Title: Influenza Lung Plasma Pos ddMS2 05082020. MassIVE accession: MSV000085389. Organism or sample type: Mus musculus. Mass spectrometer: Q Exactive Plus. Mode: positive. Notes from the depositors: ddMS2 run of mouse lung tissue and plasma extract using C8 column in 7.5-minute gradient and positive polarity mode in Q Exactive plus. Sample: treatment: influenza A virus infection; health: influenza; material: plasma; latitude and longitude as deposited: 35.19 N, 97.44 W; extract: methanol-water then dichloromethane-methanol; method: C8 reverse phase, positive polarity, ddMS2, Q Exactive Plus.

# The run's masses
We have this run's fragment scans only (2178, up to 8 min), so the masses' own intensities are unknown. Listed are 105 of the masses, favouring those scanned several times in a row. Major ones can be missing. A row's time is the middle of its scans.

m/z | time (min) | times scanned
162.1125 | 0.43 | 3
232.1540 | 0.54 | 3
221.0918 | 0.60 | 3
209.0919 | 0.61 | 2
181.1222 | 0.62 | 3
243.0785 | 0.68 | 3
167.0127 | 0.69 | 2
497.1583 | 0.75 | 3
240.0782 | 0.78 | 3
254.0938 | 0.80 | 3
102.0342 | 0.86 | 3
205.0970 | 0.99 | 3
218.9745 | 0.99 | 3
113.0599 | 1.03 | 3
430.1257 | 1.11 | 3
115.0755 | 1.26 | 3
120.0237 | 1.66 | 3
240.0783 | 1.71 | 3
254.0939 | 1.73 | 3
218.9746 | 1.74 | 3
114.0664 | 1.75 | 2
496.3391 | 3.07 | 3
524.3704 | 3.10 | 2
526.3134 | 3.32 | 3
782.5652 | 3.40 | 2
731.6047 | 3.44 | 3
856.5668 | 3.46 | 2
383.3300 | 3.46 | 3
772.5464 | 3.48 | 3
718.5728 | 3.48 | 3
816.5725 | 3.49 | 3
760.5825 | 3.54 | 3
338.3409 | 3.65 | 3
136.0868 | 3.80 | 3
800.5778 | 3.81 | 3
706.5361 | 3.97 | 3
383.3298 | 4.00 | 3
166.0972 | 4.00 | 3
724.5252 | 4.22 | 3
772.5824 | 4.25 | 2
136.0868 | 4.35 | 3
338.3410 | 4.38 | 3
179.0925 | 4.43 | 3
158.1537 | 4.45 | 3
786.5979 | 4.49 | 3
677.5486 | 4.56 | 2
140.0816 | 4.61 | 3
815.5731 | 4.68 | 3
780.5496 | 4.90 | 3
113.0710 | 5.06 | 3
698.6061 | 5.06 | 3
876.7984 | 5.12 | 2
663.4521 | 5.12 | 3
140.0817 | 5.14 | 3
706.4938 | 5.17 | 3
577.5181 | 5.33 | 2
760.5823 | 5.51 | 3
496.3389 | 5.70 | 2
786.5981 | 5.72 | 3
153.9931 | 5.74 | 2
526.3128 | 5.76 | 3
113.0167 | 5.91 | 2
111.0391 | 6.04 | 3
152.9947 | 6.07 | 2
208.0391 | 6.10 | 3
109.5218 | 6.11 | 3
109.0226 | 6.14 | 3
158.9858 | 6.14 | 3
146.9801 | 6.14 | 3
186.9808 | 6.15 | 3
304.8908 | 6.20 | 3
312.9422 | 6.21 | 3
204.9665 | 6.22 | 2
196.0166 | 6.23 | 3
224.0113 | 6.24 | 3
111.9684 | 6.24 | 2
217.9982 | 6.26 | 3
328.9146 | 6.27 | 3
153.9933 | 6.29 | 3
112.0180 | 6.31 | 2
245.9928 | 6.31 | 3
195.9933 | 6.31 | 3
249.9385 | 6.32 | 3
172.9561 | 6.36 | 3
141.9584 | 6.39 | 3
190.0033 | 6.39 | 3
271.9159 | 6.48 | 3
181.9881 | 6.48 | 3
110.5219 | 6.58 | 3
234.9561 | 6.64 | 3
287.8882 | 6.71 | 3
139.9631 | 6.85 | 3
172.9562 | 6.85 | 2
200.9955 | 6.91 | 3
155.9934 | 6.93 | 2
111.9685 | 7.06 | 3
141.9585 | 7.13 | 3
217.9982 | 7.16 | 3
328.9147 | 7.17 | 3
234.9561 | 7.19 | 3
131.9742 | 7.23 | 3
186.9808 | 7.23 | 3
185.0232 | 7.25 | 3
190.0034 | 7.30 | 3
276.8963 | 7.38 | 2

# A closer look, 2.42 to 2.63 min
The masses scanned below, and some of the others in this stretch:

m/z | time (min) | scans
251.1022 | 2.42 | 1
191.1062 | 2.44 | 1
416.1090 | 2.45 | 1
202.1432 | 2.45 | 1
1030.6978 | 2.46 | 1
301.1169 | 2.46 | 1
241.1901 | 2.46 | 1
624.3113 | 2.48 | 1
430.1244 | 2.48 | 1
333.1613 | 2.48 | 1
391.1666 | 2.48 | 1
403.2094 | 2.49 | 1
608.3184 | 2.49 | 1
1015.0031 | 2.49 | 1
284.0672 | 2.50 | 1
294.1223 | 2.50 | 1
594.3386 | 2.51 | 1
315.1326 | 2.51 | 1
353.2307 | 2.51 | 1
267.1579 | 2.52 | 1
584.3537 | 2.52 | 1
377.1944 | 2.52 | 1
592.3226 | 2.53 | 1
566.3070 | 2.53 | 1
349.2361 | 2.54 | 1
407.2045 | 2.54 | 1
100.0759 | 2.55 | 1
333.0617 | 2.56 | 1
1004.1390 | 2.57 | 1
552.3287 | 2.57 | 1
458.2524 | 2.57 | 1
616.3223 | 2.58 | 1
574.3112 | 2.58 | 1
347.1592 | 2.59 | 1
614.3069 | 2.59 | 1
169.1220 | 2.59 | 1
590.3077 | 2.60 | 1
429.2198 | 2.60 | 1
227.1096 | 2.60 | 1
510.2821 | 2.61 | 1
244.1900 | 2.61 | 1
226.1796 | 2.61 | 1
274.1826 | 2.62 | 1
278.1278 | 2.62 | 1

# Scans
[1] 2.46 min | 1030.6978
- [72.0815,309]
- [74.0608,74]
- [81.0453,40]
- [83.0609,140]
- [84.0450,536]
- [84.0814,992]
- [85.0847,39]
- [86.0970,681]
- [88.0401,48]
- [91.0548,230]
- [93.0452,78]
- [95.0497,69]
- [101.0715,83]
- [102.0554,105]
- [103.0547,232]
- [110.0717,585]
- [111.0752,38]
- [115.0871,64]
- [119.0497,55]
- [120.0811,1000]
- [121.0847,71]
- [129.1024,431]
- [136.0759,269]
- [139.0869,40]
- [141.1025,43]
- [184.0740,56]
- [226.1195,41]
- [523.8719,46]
Small ions: 120.0811 C8H10N+, 115.0871 C5H11N2O+, 110.0717 C5H8N3+, 103.0547 C8H7+, 102.0554 C4H8NO2+, 101.0715 C4H9N2O+, 95.0497 C6H7O+, 93.0452 C5H5N2+, 91.0548 C7H7+, 86.0970 C5H12N+, 84.0814 C5H10N+, 84.0450 C4H6NO+, 83.0609 C4H7N2+, 74.0608 C3H8NO+, 72.0815 C4H10N+. No confident formula. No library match.

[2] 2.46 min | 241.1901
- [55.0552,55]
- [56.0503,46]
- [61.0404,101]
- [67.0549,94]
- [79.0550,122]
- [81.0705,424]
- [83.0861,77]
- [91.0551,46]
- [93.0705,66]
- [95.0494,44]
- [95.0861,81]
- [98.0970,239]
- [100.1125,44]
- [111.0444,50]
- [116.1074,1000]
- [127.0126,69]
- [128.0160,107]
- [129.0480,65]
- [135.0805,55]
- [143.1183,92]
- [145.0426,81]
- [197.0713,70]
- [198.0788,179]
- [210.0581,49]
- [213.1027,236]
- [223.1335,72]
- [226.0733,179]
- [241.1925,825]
[M+H]+ of C13H24N2O2; best candidate, uncertain: 1-cyclohexyl-3-(4-hydroxycyclohexyl)urea, O=C(NC1CCCCC1)NC1CCC(O)CC1.
Peaks: 241.1925 = C13H25N2O2+ precursor; 143.1183 = C7H15N2O+ (loss of C6H10O); 116.1074 = C6H14NO+; 111.0444 = C6H7O2+; 100.1125 = C6H14N+; 98.0970 = C6H12N+; 95.0861 = C7H11+; 95.0494 = C6H7O+; 93.0705 = C7H9+; 91.0551 = C7H7+; 83.0861 = C6H11+; 81.0705 = C6H9+; 79.0550 = C6H7+; 67.0549 = C5H7+; 56.0503 = C3H6N+; 55.0552 = C4H7+
Possible structures for C13H24N2O2 [M+H]+ (probability): 0.61 1-cyclohexyl-3-(4-hydroxycyclohexyl)urea, O=C(NC1CCCCC1)NC1CCC(O)CC1; 0.39 something else

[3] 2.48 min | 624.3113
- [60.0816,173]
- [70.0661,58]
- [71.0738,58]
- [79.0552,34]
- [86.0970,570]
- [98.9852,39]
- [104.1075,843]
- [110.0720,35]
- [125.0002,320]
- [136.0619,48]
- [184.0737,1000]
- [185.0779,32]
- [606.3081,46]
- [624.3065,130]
Best ion formula, uncertain: C28H51NO12P+.
Peaks: 606.3081 = C28H49NO11P+ (loss of H2O); 184.0737 = C5H15NO4P+; 136.0619 = C4H10NO4+; 125.0002 = C2H6O4P+; 104.1075 = C5H14NO+; 86.0970 = C5H12N+; 70.0661 = C4H8N+; 60.0816 = C3H10N+

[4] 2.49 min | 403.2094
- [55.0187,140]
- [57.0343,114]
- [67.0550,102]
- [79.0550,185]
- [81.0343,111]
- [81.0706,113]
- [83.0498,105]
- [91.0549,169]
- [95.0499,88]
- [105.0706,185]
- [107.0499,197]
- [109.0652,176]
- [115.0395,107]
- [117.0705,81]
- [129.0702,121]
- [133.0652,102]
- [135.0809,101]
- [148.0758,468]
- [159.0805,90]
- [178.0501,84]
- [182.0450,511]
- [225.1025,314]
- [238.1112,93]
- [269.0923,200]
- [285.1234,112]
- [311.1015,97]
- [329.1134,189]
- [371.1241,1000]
Small ions: 135.0809 C9H11O+, 129.0702 C10H9+, 117.0705 C9H9+, 115.0395 C5H7O3+, 109.0652 C7H9O+, 107.0499 C7H7O+, 105.0706 C8H9+, 95.0499 C6H7O+, 91.0549 C7H7+, 83.0498 C5H7O+, 81.0706 C6H9+, 81.0343 C5H5O+, 79.0550 C6H7+, 67.0550 C5H7+, 57.0343 C3H5O+, 55.0187 C3H3O+. No confident formula. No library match.

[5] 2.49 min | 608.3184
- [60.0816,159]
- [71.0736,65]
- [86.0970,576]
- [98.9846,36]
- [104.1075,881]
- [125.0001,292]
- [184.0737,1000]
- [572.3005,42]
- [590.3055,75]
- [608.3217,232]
Best ion formula, uncertain: C28H51NO11P+. This ion alone may not settle the call.
Peaks: 608.3217 = C28H51NO11P+ precursor; 572.3005 = C28H47NO9P+ (loss of 2 H2O); 184.0737 = C5H15NO4P+; 125.0001 = C2H6O4P+; 104.1075 = C5H14NO+; 86.0970 = C5H12N+; 60.0816 = C3H10N+

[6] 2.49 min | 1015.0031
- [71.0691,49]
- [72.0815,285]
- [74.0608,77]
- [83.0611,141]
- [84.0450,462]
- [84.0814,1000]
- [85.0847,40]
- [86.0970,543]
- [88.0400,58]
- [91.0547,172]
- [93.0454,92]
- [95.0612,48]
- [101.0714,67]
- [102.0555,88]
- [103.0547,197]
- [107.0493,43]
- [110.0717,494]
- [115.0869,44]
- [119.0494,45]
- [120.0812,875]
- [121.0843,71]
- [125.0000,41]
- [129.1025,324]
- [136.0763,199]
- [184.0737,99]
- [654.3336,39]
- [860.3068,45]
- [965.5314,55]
Small ions: 136.0763 C8H10NO+, 120.0812 C8H10N+, 110.0717 C5H8N3+, 103.0547 C8H7+, 102.0555 C4H8NO2+, 101.0714 C4H9N2O+, 93.0454 C5H5N2+, 91.0547 C7H7+, 88.0400 C3H6NO2+, 86.0970 C5H12N+, 84.0814 C5H10N+, 84.0450 C4H6NO+, 83.0611 C4H7N2+, 74.0608 C3H8NO+, 72.0815 C4H10N+. No confident formula. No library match.

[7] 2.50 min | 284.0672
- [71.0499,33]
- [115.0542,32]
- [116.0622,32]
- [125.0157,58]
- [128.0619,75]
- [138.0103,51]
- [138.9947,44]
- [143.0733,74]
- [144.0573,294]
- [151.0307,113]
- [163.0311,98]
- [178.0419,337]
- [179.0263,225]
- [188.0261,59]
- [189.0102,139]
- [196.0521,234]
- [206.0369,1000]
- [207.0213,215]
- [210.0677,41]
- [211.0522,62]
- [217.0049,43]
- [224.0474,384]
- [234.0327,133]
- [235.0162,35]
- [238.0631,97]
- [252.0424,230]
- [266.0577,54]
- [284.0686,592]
Best ion formula, uncertain: C17H11NNaO2+. This ion alone may not settle the call.
Peaks: 284.0686 = C17H11NNaO2+ precursor; 266.0577 = C17H9NNaO+ (loss of H2O); 238.0631 = C16H9NNa+ (loss of CH2O2); 196.0521 = C13H8O2+•; 144.0573 = C10H8O+•

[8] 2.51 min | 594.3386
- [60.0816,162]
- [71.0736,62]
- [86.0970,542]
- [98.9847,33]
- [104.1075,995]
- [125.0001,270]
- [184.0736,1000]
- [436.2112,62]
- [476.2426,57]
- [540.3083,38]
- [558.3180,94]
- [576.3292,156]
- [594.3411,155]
Best ion formula, uncertain: C28H53NO10P+. This ion alone may not settle the call.
Peaks: 594.3411 = C28H53NO10P+ precursor; 476.2426 = C22H39NO8P+; 436.2112 = C19H35NO8P+; 184.0736 = C5H15NO4P+; 125.0001 = C2H6O4P+; 104.1075 = C5H14NO+; 86.0970 = C5H12N+; 60.0816 = C3H10N+

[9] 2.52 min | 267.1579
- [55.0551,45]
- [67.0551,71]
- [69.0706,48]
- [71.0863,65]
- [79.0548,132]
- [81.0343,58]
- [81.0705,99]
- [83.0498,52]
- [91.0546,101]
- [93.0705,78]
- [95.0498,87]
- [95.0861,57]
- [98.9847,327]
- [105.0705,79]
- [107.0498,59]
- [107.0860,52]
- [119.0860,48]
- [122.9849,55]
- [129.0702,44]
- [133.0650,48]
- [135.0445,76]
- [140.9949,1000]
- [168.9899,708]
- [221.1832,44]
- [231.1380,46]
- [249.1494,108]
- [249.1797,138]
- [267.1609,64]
Best ion formula, uncertain: C15H23O4+. This scan alone may not settle the call. Much of the strong signal is not assigned to this ion.

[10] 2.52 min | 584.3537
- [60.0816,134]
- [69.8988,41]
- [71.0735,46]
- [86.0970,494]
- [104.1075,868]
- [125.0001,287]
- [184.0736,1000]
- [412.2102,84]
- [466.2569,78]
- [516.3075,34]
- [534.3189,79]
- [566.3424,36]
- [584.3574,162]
Ranked ion formulas (unconfirmed): C27H55NO10P+, score 0.79; C32H51NNaO7+, score 0.19. If right, neutral C27H54NO10P, [M+H]+. If C27H55NO10P+: fragments: 534.3189 C26H49NO8P+, 466.2569 C21H41NO8P+, 412.2102 C17H35NO8P+, 184.0736 C5H15NO4P+, 125.0001 C2H6O4P+, 104.1075 C5H14NO+, 86.0970 C5H12N+, 60.0816 C3H10N+. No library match.

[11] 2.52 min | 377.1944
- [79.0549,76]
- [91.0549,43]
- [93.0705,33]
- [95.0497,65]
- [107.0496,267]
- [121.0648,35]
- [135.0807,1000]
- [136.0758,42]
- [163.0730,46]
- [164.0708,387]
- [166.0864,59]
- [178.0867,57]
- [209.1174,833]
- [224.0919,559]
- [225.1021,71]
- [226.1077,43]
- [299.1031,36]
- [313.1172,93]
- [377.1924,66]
Small ions: 107.0496 C7H7O+, 95.0497 C6H7O+, 79.0549 C6H7+. No confident formula. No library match.

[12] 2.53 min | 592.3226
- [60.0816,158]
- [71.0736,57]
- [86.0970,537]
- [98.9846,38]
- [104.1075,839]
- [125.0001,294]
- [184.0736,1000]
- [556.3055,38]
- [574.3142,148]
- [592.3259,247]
Tentatively 2-(prostaglandin H2)-glycero-3-phosphocholine, CCCCCC(O)C=CC1C2CC(OO2)C1CC=CCCCC(=O)OC(CO)COP(=O)([O-])OCC[N+](C)(C)C or a related isomer (C28H50NO10P, [M+H]+).
Peaks: 592.3259 = C28H51NO10P+ precursor; 574.3142 = C28H49NO9P+ (loss of H2O); 184.0736 = C5H15NO4P+; 125.0001 = C2H6O4P+; 104.1075 = C5H14NO+; 86.0970 = C5H12N+; 60.0816 = C3H10N+
Possible structures for C28H50NO10P [M+H]+ (probability): 0.16 2-(prostaglandin H2)-glycero-3-phosphocholine, CCCCCC(O)C=CC1C2CC(OO2)C1CC=CCCCC(=O)OC(CO)COP(=O)([O-])OCC[N+](C)(C)C; 0.12 2-(prostaglandin E2)-glycero-3-phosphocholine, CCCCCC(O)C=CC1C(O)CC(=O)C1CC=CCCCC(=O)OC(CO)COP(=O)([O-])OCC[N+](C)(C)C; 0.72 something else

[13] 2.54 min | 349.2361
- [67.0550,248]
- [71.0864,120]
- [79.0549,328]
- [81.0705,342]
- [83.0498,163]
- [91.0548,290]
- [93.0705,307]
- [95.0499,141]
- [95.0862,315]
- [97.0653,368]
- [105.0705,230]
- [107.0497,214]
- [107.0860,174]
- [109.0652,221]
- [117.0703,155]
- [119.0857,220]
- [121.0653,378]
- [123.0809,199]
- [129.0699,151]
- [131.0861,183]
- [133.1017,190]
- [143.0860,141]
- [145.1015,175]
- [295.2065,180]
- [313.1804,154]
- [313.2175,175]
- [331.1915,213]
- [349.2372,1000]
Ion formula C21H33O4+; adduct and structure open. This scan alone may not settle the call.
Peaks: 349.2372 = C21H33O4+ precursor; 313.2175 = C21H29O2+ (loss of 2 H2O); 295.2065 = C21H27O+ (loss of 3 H2O); 145.1015 = C11H13+; 143.0860 = C11H11+; 133.1017 = C10H13+; 131.0861 = C10H11+; 129.0699 = C10H9+; 123.0809 = C8H11O+; 121.0653 = C8H9O+; 119.0857 = C9H11+; 117.0703 = C9H9+; 109.0652 = C7H9O+; 107.0860 = C8H11+; 107.0497 = C7H7O+; 105.0705 = C8H9+; 97.0653 = C6H9O+; 95.0862 = C7H11+; 95.0499 = C6H7O+; 93.0705 = C7H9+; 91.0548 = C7H7+; 83.0498 = C5H7O+; 81.0705 = C6H9+; 79.0549 = C6H7+; 71.0864 = C5H11+; 67.0550 = C5H7+

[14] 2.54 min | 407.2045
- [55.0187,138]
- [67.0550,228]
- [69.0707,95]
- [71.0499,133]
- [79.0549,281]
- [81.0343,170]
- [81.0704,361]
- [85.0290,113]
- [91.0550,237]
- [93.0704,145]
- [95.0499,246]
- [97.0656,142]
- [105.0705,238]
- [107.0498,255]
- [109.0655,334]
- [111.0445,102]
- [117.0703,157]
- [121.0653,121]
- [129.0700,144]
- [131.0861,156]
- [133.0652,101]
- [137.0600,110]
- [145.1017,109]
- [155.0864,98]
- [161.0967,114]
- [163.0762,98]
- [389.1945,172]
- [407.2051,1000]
Ranked ion formulas (unconfirmed): C22H31O7+, score 0.78. If right, neutral C22H30O7, [M+H]+. If C22H31O7+: assigned ions: 163.0762 C10H11O2+, 161.0967 C11H13O+, 155.0864 C12H11+, 145.1017 C11H13+, 137.0600 C8H9O2+, 133.0652 C9H9O+, 131.0861 C10H11+, 129.0700 C10H9+, 121.0653 C8H9O+, 117.0703 C9H9+, 111.0445 C6H7O2+, 109.0655 C7H9O+, 107.0498 C7H7O+, 105.0705 C8H9+, 97.0656 C6H9O+, 95.0499 C6H7O+, 93.0704 C7H9+, 91.0550 C7H7+, 85.0290 C4H5O2+, 81.0704 C6H9+, 81.0343 C5H5O+, 79.0549 C6H7+, 71.0499 C4H7O+, 69.0707 C5H9+, 67.0550 C5H7+, 55.0187 C3H3O+. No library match.

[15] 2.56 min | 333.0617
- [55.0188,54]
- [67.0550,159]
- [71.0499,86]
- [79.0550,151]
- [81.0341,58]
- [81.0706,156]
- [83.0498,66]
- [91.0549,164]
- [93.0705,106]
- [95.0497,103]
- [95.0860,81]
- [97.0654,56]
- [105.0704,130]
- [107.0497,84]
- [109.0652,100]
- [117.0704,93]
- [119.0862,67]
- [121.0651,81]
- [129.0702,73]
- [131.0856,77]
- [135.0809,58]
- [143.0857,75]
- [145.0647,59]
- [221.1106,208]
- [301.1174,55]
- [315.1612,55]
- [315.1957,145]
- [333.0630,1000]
Small ions: 143.0857 C11H11+, 131.0856 C10H11+, 129.0702 C10H9+, 119.0862 C9H11+, 117.0704 C9H9+, 109.0652 C7H9O+, 107.0497 C7H7O+, 105.0704 C8H9+, 97.0654 C6H9O+, 95.0860 C7H11+, 95.0497 C6H7O+, 93.0705 C7H9+, 91.0549 C7H7+, 83.0498 C5H7O+, 81.0706 C6H9+, 81.0341 C5H5O+, 79.0550 C6H7+, 71.0499 C4H7O+, 67.0550 C5H7+, 55.0188 C3H3O+. No confident formula. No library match.

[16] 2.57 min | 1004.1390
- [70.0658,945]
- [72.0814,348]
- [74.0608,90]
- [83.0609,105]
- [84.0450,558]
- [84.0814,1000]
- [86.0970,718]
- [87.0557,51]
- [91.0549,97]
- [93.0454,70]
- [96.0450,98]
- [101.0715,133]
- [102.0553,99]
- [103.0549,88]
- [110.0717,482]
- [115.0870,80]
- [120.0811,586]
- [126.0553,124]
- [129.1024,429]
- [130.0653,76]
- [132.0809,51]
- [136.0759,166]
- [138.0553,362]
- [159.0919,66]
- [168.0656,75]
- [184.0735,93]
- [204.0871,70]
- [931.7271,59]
Small ions: 159.0919 C10H11N2+, 132.0809 C9H10N+, 130.0653 C9H8N+, 126.0553 C6H8NO2+, 120.0811 C8H10N+, 115.0870 C5H11N2O+, 110.0717 C5H8N3+, 103.0549 C8H7+, 102.0553 C4H8NO2+, 101.0715 C4H9N2O+, 96.0450 C5H6NO+, 93.0454 C5H5N2+, 91.0549 C7H7+, 87.0557 C3H7N2O+, 86.0970 C5H12N+, 84.0814 C5H10N+, 84.0450 C4H6NO+, 83.0609 C4H7N2+, 74.0608 C3H8NO+, 72.0814 C4H10N+, 70.0658 C4H8N+. No confident formula. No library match.

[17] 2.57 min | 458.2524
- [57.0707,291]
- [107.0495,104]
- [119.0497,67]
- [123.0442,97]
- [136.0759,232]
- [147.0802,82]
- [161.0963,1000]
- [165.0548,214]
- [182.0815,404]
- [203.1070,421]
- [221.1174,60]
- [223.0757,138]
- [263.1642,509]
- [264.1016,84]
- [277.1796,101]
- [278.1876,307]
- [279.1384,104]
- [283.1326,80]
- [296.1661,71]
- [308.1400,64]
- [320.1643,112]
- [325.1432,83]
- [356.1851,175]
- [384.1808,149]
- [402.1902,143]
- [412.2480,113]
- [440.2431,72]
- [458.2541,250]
Ion C26H36NO6+, likely [M+H]+ of C26H35NO6; structure open.
Peaks: 458.2541 = C26H36NO6+ precursor; 440.2431 = C26H34NO5+ (loss of H2O); 384.1808 = C22H26NO5+ (loss of C4H10O); 320.1643 = C18H24O5+•; 296.1661 = C19H22NO2+; 279.1384 = C19H19O2+; 278.1876 = C17H26O3+•; 263.1642 = C16H23O3+; 223.0757 = C15H11O2+; 221.1174 = C13H17O3+; 203.1070 = C13H15O2+; 182.0815 = C9H12NO3+; 165.0548 = C9H9O3+; 161.0963 = C11H13O+; 147.0802 = C10H11O+; 136.0759 = C8H10NO+; 123.0442 = C7H7O2+; 119.0497 = C8H7O+; 107.0495 = C7H7O+; 57.0707 = C4H9+

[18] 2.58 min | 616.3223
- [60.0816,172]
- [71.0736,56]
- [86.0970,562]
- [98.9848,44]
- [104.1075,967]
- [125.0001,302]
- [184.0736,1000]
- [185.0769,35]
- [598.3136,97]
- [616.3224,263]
Tentatively the lipid LPC 22:6;O3 (C30H50NO10P, [M+H]+).
Peaks: 616.3224 = C30H51NO10P+ precursor; 184.0736 = C5H15NO4P+; 125.0001 = C2H6O4P+; 104.1075 = C5H14NO+; 98.9848 = H4O4P+; 86.0970 = C5H12N+; 60.0816 = C3H10N+

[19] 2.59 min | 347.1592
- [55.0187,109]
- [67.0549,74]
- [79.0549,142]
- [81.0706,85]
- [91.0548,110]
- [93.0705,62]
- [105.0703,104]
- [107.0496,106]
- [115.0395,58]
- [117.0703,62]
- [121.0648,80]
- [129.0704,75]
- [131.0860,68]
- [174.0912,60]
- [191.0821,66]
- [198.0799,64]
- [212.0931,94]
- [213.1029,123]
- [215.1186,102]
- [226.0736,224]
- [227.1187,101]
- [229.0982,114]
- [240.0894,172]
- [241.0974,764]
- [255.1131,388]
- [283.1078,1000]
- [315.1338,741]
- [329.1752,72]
Ion C18H23N2O5+, likely [M+H]+ of C18H22N2O5; structure open.
Peaks: 315.1338 = C17H19N2O4+ (loss of CH4O); 283.1078 = C16H15N2O3+; 255.1131 = C15H15N2O2+ (loss of C3H8O3); 241.0974 = C14H13N2O2+; 240.0894 = C14H12N2O2+•; 229.0982 = C13H13N2O2+; 227.1187 = C14H15N2O+; 226.0736 = C13H10N2O2+•; 215.1186 = C13H15N2O+; 213.1029 = C13H13N2O+; 212.0931 = C10H14NO4+; 191.0821 = C10H11N2O2+; 174.0912 = C11H12NO+; 131.0860 = C10H11+; 129.0704 = C10H9+; 121.0648 = C8H9O+; 117.0703 = C9H9+; 115.0395 = C5H7O3+; 107.0496 = C7H7O+; 105.0703 = C8H9+; 93.0705 = C7H9+; 91.0548 = C7H7+; 81.0706 = C6H9+; 79.0549 = C6H7+; 67.0549 = C5H7+; 55.0187 = C3H3O+

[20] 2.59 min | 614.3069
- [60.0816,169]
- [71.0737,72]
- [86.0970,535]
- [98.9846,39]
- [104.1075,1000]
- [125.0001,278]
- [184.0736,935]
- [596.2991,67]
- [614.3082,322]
Appears at about the same time as scan 12, and together they fit one molecule, C28H50NO10P, as [M+H]+ there and [M+Na]+ here. From this scan alone: Best ion formula, uncertain: C30H49NO10P+.
Peaks: 614.3082 = C30H49NO10P+ precursor; 596.2991 = C30H47NO9P+ (loss of H2O); 184.0736 = C5H15NO4P+; 125.0001 = C2H6O4P+; 104.1075 = C5H14NO+; 86.0970 = C5H12N+; 60.0816 = C3H10N+

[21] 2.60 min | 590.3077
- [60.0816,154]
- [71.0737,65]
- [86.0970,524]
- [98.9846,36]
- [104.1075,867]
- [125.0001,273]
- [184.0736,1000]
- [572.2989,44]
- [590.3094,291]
Best ion formula, uncertain: C28H49NO10P+.
Peaks: 590.3094 = C28H49NO10P+ precursor; 572.2989 = C28H47NO9P+ (loss of H2O); 184.0736 = C5H15NO4P+; 125.0001 = C2H6O4P+; 104.1075 = C5H14NO+; 86.0970 = C5H12N+; 60.0816 = C3H10N+

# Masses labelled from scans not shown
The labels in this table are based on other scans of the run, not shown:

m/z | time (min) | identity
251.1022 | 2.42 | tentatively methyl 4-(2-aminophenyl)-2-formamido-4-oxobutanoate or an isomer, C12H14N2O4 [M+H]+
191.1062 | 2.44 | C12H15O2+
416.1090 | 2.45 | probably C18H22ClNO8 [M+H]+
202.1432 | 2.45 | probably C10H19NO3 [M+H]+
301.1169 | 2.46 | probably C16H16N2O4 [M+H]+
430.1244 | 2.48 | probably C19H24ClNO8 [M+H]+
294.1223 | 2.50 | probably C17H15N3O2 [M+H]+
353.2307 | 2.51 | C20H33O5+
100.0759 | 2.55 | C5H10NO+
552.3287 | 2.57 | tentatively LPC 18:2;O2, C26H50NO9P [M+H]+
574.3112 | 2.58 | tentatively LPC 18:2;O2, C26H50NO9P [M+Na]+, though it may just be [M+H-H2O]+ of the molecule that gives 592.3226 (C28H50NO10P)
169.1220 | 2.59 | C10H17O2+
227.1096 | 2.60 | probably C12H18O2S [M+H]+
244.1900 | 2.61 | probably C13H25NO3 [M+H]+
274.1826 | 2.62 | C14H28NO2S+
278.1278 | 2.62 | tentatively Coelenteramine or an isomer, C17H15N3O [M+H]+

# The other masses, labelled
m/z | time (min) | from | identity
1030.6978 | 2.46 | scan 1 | unlabelled
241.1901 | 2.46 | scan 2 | tentatively 1-cyclohexyl-3-(4-hydroxycyclohexyl)urea, C13H24N2O2 [M+H]+
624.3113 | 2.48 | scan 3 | tentatively C28H51NO12P+
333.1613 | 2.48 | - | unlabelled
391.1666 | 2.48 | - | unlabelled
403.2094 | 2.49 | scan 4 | unlabelled
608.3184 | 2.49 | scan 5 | tentatively C28H51NO11P+
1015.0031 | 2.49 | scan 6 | unlabelled
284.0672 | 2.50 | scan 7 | tentatively C17H11NNaO2+
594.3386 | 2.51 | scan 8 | tentatively C28H53NO10P+
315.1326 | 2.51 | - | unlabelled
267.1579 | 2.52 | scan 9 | tentatively C15H23O4+ (the spectrum may be mixed)
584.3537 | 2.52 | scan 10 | unlabelled
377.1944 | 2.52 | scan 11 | unlabelled
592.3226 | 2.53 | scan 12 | tentatively 2-(prostaglandin H2)-glycero-3-phosphocholine or an isomer, C28H50NO10P [M+H]+
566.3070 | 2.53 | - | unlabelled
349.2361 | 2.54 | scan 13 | probably C21H33O4+
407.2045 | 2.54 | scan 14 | unlabelled
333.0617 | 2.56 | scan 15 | unlabelled
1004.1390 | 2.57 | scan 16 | unlabelled
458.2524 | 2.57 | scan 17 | probably C26H35NO6 [M+H]+
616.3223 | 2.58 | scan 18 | tentatively LPC 22:6;O3, C30H50NO10P [M+H]+
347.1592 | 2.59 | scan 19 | probably C18H22N2O5 [M+H]+
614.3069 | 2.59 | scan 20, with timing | tentatively C30H49NO10P+, though it may just be [M+Na]+ of the molecule that gives 592.3226 (C28H50NO10P)
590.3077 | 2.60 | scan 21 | tentatively C28H49NO10P+
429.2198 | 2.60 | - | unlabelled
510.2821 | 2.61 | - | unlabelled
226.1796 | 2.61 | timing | probably [M+H-H2O]+ of the molecule that gives 244.1900 (C13H25NO3)

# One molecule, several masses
- At 2.61 min, 2 masses probably come from one molecule, C13H25NO3: 244.1900 [M+H]+ and 226.1796 [M+H-H2O]+.